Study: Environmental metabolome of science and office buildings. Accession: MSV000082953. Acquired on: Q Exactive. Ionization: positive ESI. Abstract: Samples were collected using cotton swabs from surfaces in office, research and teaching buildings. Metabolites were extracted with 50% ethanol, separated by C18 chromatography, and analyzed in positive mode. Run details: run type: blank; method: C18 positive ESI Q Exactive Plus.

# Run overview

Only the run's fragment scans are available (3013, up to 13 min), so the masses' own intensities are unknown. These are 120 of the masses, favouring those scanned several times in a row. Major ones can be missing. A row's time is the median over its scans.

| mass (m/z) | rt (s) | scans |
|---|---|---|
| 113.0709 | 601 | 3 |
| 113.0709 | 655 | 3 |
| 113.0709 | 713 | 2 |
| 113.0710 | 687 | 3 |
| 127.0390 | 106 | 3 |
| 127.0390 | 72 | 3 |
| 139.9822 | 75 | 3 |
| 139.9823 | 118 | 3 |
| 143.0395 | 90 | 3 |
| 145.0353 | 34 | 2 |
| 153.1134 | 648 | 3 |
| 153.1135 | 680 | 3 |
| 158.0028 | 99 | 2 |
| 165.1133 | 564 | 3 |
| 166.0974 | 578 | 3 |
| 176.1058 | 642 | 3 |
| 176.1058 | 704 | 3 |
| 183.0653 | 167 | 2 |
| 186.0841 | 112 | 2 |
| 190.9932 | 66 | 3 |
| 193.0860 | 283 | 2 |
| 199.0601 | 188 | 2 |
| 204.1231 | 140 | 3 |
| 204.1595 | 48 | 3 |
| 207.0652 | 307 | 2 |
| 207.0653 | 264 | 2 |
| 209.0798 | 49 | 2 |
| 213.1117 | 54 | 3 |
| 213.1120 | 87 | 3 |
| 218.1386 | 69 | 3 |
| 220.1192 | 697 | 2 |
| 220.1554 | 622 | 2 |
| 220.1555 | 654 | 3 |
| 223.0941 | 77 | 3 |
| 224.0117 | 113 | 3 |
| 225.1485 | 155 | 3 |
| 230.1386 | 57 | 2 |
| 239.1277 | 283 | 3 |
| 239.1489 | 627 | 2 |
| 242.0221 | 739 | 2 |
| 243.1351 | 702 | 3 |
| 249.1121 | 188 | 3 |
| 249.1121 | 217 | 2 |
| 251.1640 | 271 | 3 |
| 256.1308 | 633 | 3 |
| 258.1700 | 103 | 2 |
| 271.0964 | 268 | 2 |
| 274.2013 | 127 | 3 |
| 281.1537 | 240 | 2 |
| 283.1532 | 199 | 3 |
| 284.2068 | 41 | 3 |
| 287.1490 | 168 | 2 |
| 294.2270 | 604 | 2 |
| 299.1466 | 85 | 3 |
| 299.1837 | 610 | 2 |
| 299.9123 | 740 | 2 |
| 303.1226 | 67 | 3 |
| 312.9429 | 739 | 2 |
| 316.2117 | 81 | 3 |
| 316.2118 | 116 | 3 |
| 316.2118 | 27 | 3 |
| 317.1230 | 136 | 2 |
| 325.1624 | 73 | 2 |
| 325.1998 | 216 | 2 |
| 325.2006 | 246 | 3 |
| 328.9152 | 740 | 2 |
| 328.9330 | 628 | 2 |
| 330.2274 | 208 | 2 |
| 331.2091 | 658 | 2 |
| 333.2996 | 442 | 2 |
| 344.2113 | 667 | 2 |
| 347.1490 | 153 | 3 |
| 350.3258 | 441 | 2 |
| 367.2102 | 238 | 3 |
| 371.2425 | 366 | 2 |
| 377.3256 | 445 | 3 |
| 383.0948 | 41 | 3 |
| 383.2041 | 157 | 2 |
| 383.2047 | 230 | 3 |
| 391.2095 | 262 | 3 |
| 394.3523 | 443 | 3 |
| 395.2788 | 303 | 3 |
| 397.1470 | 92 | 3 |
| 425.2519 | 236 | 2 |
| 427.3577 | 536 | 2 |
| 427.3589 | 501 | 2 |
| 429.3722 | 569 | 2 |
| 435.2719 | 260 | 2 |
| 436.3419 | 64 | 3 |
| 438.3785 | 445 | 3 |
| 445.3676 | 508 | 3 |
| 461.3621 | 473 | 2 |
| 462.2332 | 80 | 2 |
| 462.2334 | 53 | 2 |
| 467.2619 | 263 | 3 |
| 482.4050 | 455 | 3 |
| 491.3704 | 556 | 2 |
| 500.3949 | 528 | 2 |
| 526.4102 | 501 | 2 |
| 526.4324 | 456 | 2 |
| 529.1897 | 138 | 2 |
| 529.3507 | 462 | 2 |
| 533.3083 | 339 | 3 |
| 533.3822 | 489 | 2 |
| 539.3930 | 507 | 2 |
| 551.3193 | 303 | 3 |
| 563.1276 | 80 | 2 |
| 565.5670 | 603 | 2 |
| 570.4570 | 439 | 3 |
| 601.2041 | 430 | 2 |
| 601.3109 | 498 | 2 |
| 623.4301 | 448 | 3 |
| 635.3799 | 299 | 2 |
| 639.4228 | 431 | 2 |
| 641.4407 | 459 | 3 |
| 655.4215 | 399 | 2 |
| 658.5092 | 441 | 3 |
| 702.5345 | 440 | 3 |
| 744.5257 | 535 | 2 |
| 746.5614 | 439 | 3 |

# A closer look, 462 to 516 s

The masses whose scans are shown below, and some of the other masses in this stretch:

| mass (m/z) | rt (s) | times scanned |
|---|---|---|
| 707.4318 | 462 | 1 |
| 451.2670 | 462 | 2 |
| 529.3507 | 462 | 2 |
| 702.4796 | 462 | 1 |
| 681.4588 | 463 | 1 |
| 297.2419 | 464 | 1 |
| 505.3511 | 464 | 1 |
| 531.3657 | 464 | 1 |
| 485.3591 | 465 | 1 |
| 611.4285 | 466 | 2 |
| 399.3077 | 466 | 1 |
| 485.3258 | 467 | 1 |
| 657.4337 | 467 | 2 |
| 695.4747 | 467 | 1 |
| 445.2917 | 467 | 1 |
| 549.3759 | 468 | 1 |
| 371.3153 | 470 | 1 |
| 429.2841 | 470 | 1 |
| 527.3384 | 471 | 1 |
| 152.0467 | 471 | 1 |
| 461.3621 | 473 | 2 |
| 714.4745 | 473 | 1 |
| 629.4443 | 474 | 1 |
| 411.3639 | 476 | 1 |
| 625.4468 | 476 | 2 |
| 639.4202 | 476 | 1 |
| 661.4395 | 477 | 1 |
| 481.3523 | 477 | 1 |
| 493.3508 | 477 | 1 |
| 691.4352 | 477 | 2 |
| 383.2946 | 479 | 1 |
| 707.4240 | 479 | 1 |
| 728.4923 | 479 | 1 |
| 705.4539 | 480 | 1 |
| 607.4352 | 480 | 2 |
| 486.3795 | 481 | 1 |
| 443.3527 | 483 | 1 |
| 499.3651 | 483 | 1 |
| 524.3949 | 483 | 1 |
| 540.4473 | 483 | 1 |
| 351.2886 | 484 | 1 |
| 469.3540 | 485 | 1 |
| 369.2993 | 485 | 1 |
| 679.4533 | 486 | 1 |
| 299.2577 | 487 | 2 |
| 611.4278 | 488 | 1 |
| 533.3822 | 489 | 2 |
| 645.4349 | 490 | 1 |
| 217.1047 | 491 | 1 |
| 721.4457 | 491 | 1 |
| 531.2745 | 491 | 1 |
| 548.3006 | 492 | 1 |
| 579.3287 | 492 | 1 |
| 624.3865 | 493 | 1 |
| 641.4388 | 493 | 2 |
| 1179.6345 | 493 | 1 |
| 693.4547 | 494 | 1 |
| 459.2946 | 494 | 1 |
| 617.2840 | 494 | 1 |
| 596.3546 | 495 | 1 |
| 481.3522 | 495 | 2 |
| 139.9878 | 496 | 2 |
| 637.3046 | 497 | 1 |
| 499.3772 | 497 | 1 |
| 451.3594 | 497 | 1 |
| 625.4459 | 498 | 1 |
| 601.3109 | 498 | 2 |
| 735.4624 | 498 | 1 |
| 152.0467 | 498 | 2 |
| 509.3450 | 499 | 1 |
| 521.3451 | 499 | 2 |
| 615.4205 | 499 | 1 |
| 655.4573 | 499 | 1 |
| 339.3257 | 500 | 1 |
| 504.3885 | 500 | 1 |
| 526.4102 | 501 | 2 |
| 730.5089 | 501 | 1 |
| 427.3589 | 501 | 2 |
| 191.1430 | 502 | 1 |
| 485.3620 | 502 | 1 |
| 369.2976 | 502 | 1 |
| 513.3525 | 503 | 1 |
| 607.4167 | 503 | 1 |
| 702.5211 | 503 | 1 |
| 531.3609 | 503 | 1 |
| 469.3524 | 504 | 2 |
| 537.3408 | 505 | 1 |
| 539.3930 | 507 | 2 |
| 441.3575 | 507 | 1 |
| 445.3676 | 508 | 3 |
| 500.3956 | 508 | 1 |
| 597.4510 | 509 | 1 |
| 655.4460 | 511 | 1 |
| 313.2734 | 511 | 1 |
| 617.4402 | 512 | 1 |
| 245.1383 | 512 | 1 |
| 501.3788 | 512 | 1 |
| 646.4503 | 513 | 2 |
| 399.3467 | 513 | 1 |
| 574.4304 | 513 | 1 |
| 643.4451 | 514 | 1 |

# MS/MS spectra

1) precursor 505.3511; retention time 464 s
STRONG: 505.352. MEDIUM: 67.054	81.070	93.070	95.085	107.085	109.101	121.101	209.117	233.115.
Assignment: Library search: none. Formula: undetermined. By mass alone: 109.101 C8H13+, 107.085 C8H11+, 95.085 C7H11+, 93.070 C7H9+, 81.070 C6H9+, 67.054 C5H7+.

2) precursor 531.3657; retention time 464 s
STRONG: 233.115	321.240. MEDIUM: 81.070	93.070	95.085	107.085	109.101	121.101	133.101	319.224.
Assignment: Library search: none. Candidate ion formulas, none certain: C30H52NaO6+ 0.08. By mass alone: 133.101 C10H13+, 109.101 C8H13+, 107.085 C8H11+, 95.085 C7H11+, 93.070 C7H9+, 81.070 C6H9+.

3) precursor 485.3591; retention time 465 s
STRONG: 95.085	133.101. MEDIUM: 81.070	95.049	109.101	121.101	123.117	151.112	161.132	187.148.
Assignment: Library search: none. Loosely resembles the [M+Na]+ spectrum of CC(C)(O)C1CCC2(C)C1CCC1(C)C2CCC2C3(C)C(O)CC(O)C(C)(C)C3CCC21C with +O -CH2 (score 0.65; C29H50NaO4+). Candidate ion formulas, none certain: C26H49N2O6+ 0.50. Assuming C26H49N2O6+: assigned product ions: 187.148 C14H19+, 161.132 C12H17+, 151.112 C10H15O+, 133.101 C10H13+, 123.117 C9H15+, 109.101 C8H13+, 95.085 C7H11+, 95.049 C6H7O+, 81.070 C6H9+.

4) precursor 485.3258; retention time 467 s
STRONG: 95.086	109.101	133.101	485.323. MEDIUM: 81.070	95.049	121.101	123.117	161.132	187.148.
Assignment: Best ion formula, uncertain: C22H49N2O7S+. Another ion of the same compound would help confirm this.
Annotated peaks: 81.070 C6H9+ | 95.049 C6H7O+ | 95.086 C7H11+ | 109.101 C8H13+ | 123.117 C9H15+ | 133.101 C10H13+ | 161.132 C12H17+ | 187.148 C14H19+ | 485.323 precursor

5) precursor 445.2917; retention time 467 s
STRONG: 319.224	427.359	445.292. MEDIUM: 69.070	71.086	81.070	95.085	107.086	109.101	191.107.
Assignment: Best ion formula, uncertain: C25H42NaO5+. This spectrum alone may not be enough to confirm it.
Annotated peaks: 69.070 C5H9+ | 71.086 C5H11+ | 81.070 C6H9+ | 95.085 C7H11+ | 107.086 C8H11+ | 109.101 C8H13+ | 191.107 C12H15O2+ | 319.224 C18H32NaO3+ | 445.292 precursor

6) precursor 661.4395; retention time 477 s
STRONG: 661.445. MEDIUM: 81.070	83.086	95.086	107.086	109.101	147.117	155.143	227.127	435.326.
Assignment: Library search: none. Formula: undetermined. By mass alone: 155.143 C10H19O+, 147.117 C11H15+, 109.101 C8H13+, 107.086 C8H11+, 95.086 C7H11+, 83.086 C6H11+, 81.070 C6H9+.

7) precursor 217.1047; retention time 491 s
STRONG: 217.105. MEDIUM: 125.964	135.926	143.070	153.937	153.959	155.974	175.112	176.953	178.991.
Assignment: Best ion formula, uncertain: C8H18NaO5+. A better scan would help confirm this.

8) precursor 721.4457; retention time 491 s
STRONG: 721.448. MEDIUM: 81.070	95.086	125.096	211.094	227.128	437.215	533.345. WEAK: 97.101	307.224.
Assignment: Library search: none. Formula: undetermined. By mass alone: 97.101 C7H13+, 95.086 C7H11+, 81.070 C6H9+.

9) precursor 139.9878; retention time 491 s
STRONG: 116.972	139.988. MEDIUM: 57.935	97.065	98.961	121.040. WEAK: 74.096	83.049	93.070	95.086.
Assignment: Reads as inorganic or metal-containing ion.

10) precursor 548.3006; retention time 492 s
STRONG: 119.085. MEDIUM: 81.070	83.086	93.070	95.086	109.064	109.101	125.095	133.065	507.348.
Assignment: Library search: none. Candidate ion formulas, none certain: C33H42NO6+ 0.67. Assuming C33H42NO6+: peaks explained: 133.065 C9H9O+, 119.085 C9H11+, 109.101 C8H13+, 109.064 C7H9O+, 95.086 C7H11+, 93.070 C7H9+, 83.086 C6H11+, 81.070 C6H9+.

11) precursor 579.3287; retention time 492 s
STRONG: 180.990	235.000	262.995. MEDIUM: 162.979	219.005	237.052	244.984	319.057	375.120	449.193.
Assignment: Best ion formula, uncertain: C28H52O10P+.
Annotated peaks: 162.979 C4H4O5P+ | 180.990 C4H6O6P+ | 219.005 C7H8O6P+ | 235.000 C7H8O7P+ | 237.052 C8H14O6P+ | 244.984 C8H6O7P+ | 262.995 C8H8O8P+ | 449.193 C20H34O9P+

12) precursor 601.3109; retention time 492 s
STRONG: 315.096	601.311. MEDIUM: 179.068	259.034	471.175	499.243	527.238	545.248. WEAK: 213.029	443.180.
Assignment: Likely formula C28H51O10P ([M+Na]+, ion C28H51NaO10P+).
Annotated peaks: 179.068 C8H12NaO3+ | 213.029 C7H11NaO4P+ | 259.034 C8H13NaO6P+ | 315.096 C12H21NaO6P+ | 443.180 C19H33NaO8P+ | 471.175 C20H33NaO9P+ | 499.243 C23H41NaO8P+ | 527.238 C24H41NaO9P+ (loss of C4H10O) | 545.248 C24H43NaO10P+ (loss of C4H8) | 601.311 precursor

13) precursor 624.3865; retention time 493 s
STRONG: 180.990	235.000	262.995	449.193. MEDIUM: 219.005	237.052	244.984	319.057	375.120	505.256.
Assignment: Best ion formula, uncertain: C30H59NO10P+.
Annotated peaks: 180.990 C4H6O6P+ | 219.005 C7H8O6P+ | 235.000 C7H8O7P+ | 237.052 C8H14O6P+ | 244.984 C8H6O7P+ | 262.995 C8H8O8P+ | 319.057 C12H16O8P+

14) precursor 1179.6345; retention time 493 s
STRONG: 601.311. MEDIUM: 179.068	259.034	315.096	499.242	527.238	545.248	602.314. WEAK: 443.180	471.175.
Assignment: Appears at about the same time as scan 12, and the two masses fit one molecule, C28H51O10P, as [M+Na]+ there and [2M+Na]+ here. The ion is then C56H102NaO20P2+.

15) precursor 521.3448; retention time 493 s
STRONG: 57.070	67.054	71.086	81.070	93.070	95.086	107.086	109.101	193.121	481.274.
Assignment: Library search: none. Formula: undetermined. By mass alone: 109.101 C8H13+, 107.086 C8H11+, 95.086 C7H11+, 93.070 C7H9+, 81.070 C6H9+, 71.086 C5H11+, 67.054 C5H7+, 57.070 C4H9+.

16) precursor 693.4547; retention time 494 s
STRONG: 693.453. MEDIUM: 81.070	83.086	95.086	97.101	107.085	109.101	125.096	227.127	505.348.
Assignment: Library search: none. Candidate ion formulas, none certain: C37H66NaO10+ 0.17; C34H65N2O12+ 0.11. By mass alone: 109.101 C8H13+, 107.085 C8H11+, 97.101 C7H13+, 95.086 C7H11+, 83.086 C6H11+, 81.070 C6H9+.

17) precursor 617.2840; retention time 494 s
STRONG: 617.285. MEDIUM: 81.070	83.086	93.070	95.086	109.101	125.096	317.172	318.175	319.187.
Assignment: Elutes with scan 12, and together they fit one molecule, C28H51O10P, as [M+Na]+ there and [M+K]+ here. Going by this scan only: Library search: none. Formula: undetermined. By mass alone: 109.101 C8H13+, 95.086 C7H11+, 93.070 C7H9+, 83.086 C6H11+, 81.070 C6H9+.

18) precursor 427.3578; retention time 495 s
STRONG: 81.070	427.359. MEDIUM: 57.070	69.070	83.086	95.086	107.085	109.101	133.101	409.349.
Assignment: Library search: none. Formula: undetermined. By mass alone: 133.101 C10H13+, 109.101 C8H13+, 107.085 C8H11+, 95.086 C7H11+, 83.086 C6H11+, 81.070 C6H9+, 69.070 C5H9+, 57.070 C4H9+.

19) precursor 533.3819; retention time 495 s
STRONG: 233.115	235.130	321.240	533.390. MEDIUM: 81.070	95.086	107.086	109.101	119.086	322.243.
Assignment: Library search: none. Formula: undetermined. By mass alone: 119.086 C9H11+, 109.101 C8H13+, 107.086 C8H11+, 95.086 C7H11+, 81.070 C6H9+.

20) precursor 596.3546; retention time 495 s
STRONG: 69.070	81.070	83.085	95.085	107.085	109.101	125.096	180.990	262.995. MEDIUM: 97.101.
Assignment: Comes out with scan 12, and together they fit one molecule, C28H51O10P, as [M+Na]+ there and [M+NH4]+ here. From this scan alone: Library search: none. Candidate ion formulas, none certain: C28H55NO10P+ 0.27. By mass alone: 109.101 C8H13+, 107.085 C8H11+, 97.101 C7H13+, 95.085 C7H11+, 83.085 C6H11+, 81.070 C6H9+, 69.070 C5H9+.

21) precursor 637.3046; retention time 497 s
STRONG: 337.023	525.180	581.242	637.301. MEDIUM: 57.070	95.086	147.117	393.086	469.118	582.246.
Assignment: [M+H]+ of C33H50O8P2; best candidate, uncertain: CC(C)(C)c1ccc(OP2(=O)OCC3(CO2)COP(=O)(Oc2ccc(C(C)(C)C)cc2C(C)(C)C)OC3)c(C(C)(C)C)c1.
Annotated peaks: 57.070 C4H9+ | 95.086 C7H11+ | 147.117 C11H15+ | 337.023 C11H15O8P2+ | 393.086 C15H23O8P2+ | 469.118 C21H27O8P2+ | 525.180 C25H35O8P2+ | 581.242 C29H43O8P2+ (loss of C4H8) | 637.301 precursor
Structure candidates for C33H50O8P2 [M+H]+, most likely first: CC(C)(C)c1ccc(OP2(=O)OCC3(CO2)COP(=O)(Oc2ccc(C(C)(C)C)cc2C(C)(C)C)OC3)c(C(C)(C)C)c1, p=60% | none of these, p=40%

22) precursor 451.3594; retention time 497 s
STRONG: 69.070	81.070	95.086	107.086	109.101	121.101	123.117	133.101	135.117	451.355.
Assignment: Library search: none. Formula: undetermined. By mass alone: 135.117 C10H15+, 133.101 C10H13+, 123.117 C9H15+, 109.101 C8H13+, 107.086 C8H11+, 95.086 C7H11+, 81.070 C6H9+, 69.070 C5H9+.

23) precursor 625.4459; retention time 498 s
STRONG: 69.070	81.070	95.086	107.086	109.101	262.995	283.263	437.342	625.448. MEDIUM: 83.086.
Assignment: Best ion formula, uncertain: C39H61O6+. A better scan would help confirm this.
Annotated peaks: 69.070 C5H9+ | 81.070 C6H9+ | 83.086 C6H11+ | 95.086 C7H11+ | 107.086 C8H11+ | 109.101 C8H13+ | 283.263 C18H35O2+ | 437.342 C30H45O2+ | 625.448 precursor

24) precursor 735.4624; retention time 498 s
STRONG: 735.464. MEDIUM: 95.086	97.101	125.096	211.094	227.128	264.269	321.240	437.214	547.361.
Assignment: Best ion formula, uncertain: C39H68NaO11+.
Annotated peaks: 95.086 C7H11+ | 97.101 C7H13+ | 211.094 C9H16NaO4+ | 227.128 C12H19O4+ | 321.240 C18H34NaO3+ | 437.214 C21H34NaO8+ | 735.464 precursor

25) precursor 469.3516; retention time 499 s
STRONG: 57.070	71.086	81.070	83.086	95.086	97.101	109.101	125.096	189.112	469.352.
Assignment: Best ion formula, uncertain: C27H49O6+.
Annotated peaks: 57.070 C4H9+ | 71.086 C5H11+ | 81.070 C6H9+ | 83.086 C6H11+ | 95.086 C7H11+ | 97.101 C7H13+ | 109.101 C8H13+ | 189.112 C9H17O4+ | 469.352 precursor

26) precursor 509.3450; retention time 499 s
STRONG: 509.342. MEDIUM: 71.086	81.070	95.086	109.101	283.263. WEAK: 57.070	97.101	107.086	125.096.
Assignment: Likely formula C27H50O7 ([M+Na]+, ion C27H50NaO7+).
Annotated peaks: 57.070 C4H9+ | 71.086 C5H11+ | 81.070 C6H9+ | 95.086 C7H11+ | 97.101 C7H13+ | 107.086 C8H11+ | 109.101 C8H13+ | 283.263 C18H35O2+ | 509.342 precursor

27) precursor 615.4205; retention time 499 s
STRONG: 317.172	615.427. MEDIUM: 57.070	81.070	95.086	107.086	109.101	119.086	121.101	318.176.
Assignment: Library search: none. Formula: undetermined. By mass alone: 119.086 C9H11+, 109.101 C8H13+, 107.086 C8H11+, 95.086 C7H11+, 81.070 C6H9+, 57.070 C4H9+.

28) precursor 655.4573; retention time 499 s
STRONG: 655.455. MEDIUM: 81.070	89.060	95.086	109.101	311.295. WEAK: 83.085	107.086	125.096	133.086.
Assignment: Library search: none. Formula: undetermined. By mass alone: 133.086 C6H13O3+, 109.101 C8H13+, 107.086 C8H11+, 95.086 C7H11+, 89.060 C4H9O2+, 83.085 C6H11+, 81.070 C6H9+.

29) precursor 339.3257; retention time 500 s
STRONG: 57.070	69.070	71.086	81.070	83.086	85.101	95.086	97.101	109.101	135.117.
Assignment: Likely formula C22H44O3 ([M+H-H2O]+, ion C22H43O2+). Class: Fatty Acyls.
Annotated peaks: 57.070 C4H9+ | 69.070 C5H9+ | 71.086 C5H11+ | 81.070 C6H9+ | 83.086 C6H11+ | 85.101 C6H13+ | 95.086 C7H11+ | 97.101 C7H13+ | 109.101 C8H13+ | 135.117 C10H15+

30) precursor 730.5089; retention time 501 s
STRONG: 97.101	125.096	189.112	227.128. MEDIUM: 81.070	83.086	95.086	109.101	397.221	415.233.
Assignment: Best ion formula, uncertain: C39H72NO11+.
Annotated peaks: 81.070 C6H9+ | 83.086 C6H11+ | 95.086 C7H11+ | 97.101 C7H13+ | 109.101 C8H13+ | 189.112 C9H17O4+ | 227.128 C12H19O4+ | 397.221 C21H33O7+ | 415.233 C21H35O8+

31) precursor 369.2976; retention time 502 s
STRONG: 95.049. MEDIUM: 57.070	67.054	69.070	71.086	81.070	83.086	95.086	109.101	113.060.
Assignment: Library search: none. Candidate ion formulas, none certain: C20H42NaO4+ 0.11. By mass alone: 113.060 C6H9O2+, 109.101 C8H13+, 95.086 C7H11+, 95.049 C6H7O+, 83.086 C6H11+, 81.070 C6H9+, 71.086 C5H11+, 69.070 C5H9+, 67.054 C5H7+, 57.070 C4H9+.

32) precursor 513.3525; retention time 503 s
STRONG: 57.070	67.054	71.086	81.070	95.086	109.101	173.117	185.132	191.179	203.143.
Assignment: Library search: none. Candidate ion formulas, none certain: C27H49N2O7+ 0.36. By mass alone: 173.117 C9H17O3+, 109.101 C8H13+, 95.086 C7H11+, 81.070 C6H9+, 71.086 C5H11+, 67.054 C5H7+, 57.070 C4H9+.

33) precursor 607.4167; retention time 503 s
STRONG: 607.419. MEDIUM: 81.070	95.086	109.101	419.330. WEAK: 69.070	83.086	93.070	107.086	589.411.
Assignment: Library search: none. Candidate ion formulas, none certain: C33H60NaO8+ 0.14. By mass alone: 109.101 C8H13+, 107.086 C8H11+, 95.086 C7H11+, 93.070 C7H9+, 83.086 C6H11+, 81.070 C6H9+, 69.070 C5H9+.

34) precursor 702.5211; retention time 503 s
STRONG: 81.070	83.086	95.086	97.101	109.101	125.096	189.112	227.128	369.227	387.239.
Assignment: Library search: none. Formula: undetermined. By mass alone: 109.101 C8H13+, 97.101 C7H13+, 95.086 C7H11+, 83.086 C6H11+, 81.070 C6H9+.

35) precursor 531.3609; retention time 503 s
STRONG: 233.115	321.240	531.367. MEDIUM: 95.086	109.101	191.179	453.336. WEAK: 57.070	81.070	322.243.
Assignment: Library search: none. Formula: undetermined. By mass alone: 109.101 C8H13+, 95.086 C7H11+, 81.070 C6H9+, 57.070 C4H9+.

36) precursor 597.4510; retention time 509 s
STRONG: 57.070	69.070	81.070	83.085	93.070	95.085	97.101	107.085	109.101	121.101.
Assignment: Best ion formula, uncertain: C38H61O5+. Another ion of the same compound would help confirm this.
Annotated peaks: 57.070 C4H9+ | 69.070 C5H9+ | 81.070 C6H9+ | 83.085 C6H11+ | 93.070 C7H9+ | 95.085 C7H11+ | 97.101 C7H13+ | 107.085 C8H11+ | 109.101 C8H13+

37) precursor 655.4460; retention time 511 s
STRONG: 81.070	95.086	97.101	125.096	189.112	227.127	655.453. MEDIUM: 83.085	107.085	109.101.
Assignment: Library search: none. Candidate ion formulas, none certain: C42H59N2O4+ 0.54. The first would be C42H58N2O4 as [M+H]+. Assuming C42H59N2O4+: assigned product ions: 227.127 C12H19O4+, 189.112 C9H17O4+, 109.101 C8H13+, 107.085 C8H11+, 97.101 C7H13+, 95.086 C7H11+, 83.085 C6H11+, 81.070 C6H9+.

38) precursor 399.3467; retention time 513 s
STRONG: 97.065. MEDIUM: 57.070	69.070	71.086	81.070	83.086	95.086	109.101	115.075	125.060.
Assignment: Likely formula C24H46O4 ([M+H]+, ion C24H47O4+).
Annotated peaks: 57.070 C4H9+ | 69.070 C5H9+ | 71.086 C5H11+ | 81.070 C6H9+ | 83.086 C6H11+ | 95.086 C7H11+ | 97.065 C6H9O+ | 109.101 C8H13+ | 115.075 C6H11O2+ | 125.060 C7H9O2+

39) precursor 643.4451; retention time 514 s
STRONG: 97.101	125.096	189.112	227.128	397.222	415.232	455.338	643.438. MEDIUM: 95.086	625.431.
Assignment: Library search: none. Formula: undetermined. By mass alone: 97.101 C7H13+, 95.086 C7H11+.

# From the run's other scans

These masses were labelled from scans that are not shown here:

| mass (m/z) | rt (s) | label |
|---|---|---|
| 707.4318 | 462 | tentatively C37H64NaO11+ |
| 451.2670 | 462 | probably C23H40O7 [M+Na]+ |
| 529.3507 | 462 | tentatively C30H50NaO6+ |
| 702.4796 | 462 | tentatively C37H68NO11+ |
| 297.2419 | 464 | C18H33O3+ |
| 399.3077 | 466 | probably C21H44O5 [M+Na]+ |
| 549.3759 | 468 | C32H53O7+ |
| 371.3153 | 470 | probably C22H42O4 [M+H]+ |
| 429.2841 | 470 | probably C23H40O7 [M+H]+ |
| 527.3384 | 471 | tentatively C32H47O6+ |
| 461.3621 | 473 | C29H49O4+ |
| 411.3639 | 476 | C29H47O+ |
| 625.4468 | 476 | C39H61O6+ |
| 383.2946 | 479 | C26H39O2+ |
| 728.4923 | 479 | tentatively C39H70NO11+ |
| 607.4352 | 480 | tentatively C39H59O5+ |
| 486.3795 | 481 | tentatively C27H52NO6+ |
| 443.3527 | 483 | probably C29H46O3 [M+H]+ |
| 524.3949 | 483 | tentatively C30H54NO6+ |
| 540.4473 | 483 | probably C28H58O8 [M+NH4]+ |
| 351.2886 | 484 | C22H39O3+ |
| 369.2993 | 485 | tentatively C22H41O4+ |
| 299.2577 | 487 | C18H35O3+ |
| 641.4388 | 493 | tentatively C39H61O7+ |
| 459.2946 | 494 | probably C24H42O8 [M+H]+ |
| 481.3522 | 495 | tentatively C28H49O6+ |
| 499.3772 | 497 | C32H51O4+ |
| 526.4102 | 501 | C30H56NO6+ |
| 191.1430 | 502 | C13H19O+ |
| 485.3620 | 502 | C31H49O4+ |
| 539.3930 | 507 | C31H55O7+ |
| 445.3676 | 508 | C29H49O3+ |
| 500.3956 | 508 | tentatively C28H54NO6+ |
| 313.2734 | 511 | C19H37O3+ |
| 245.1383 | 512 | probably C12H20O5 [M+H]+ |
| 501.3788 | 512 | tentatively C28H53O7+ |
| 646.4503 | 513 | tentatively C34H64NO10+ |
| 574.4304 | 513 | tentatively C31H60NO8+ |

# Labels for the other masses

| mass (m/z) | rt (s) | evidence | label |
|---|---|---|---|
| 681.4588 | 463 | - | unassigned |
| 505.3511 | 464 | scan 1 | unassigned |
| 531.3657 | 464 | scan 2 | unassigned |
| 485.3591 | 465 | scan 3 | unassigned |
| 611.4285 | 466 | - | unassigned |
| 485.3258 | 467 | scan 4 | tentatively C22H49N2O7S+ |
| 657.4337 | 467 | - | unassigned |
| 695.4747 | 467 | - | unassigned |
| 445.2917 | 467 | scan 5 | tentatively C25H42NaO5+ |
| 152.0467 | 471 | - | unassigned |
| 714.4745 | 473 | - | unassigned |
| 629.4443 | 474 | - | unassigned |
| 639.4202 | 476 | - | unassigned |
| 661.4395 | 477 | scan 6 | unassigned |
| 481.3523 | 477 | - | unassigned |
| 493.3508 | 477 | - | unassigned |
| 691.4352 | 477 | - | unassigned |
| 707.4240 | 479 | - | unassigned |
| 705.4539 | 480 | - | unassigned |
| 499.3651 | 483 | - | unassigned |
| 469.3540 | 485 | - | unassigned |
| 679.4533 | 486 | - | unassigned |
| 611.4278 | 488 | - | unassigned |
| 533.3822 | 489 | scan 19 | unassigned |
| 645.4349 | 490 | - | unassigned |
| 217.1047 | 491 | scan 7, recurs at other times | tentatively C8H18NaO5+ (perhaps background, or a peak's tail) |
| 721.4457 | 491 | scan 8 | unassigned |
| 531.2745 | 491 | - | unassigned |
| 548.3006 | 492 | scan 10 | unassigned |
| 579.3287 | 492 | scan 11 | tentatively C28H52O10P+ |
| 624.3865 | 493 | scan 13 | tentatively C30H59NO10P+ |
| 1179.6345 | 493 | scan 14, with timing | probably [2M+Na]+ of the molecule that gives 601.3109 (C28H51O10P) |
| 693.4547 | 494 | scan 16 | unassigned |
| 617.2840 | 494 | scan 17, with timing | probably [M+K]+ of the molecule that gives 601.3109 (C28H51O10P) |
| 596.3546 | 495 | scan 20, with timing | probably [M+NH4]+ of the molecule that gives 601.3109 (C28H51O10P) |
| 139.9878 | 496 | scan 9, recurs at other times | probably an inorganic or metal-containing ion (perhaps background, or a peak's tail) |
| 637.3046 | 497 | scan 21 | tentatively CC(C)(C)c1ccc(OP2(=O)OCC3(CO2)COP(=O)(Oc2ccc(C(C)(C)C)cc2C(C)(C)C)OC3)c(C(C)(C)C)c1, C33H50O8P2 [M+H]+, usually a lab contaminant |
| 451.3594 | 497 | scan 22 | unassigned |
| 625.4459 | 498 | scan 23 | tentatively C39H61O6+ |
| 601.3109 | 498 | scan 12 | probably C28H51O10P [M+Na]+ |
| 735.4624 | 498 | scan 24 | tentatively C39H68NaO11+ |
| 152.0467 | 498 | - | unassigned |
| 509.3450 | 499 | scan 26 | probably C27H50O7 [M+Na]+ |
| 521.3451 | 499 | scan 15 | unassigned |
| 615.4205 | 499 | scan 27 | unassigned |
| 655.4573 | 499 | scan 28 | unassigned |
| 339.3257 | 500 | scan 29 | probably C22H44O3 [M+H-H2O]+ |
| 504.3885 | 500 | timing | probably [M+NH4]+ of the molecule that gives 509.3450 (C27H50O7) |
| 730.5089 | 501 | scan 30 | tentatively C39H72NO11+ |
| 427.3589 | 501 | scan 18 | unassigned |
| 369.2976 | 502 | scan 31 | unassigned |
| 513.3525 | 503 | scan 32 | unassigned |
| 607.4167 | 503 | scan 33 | unassigned |
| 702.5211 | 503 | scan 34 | unassigned |
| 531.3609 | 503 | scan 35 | unassigned |
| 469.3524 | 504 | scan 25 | tentatively C27H49O6+ |
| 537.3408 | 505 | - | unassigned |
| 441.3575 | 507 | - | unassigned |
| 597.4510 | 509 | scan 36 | tentatively C38H61O5+ |
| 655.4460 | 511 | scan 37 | unassigned |
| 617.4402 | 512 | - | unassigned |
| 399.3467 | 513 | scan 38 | probably C24H46O4 [M+H]+ |
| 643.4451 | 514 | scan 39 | unassigned |

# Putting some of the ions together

- At 498 s, 4 masses probably come from one molecule, C28H51O10P: 601.3109 [M+Na]+, 596.3546 [M+NH4]+, 617.2840 [M+K]+ and 1179.6345 [2M+Na]+.
- At 499 s, 2 masses probably come from one molecule, C27H50O7: 509.3450 [M+Na]+ and 504.3885 [M+NH4]+.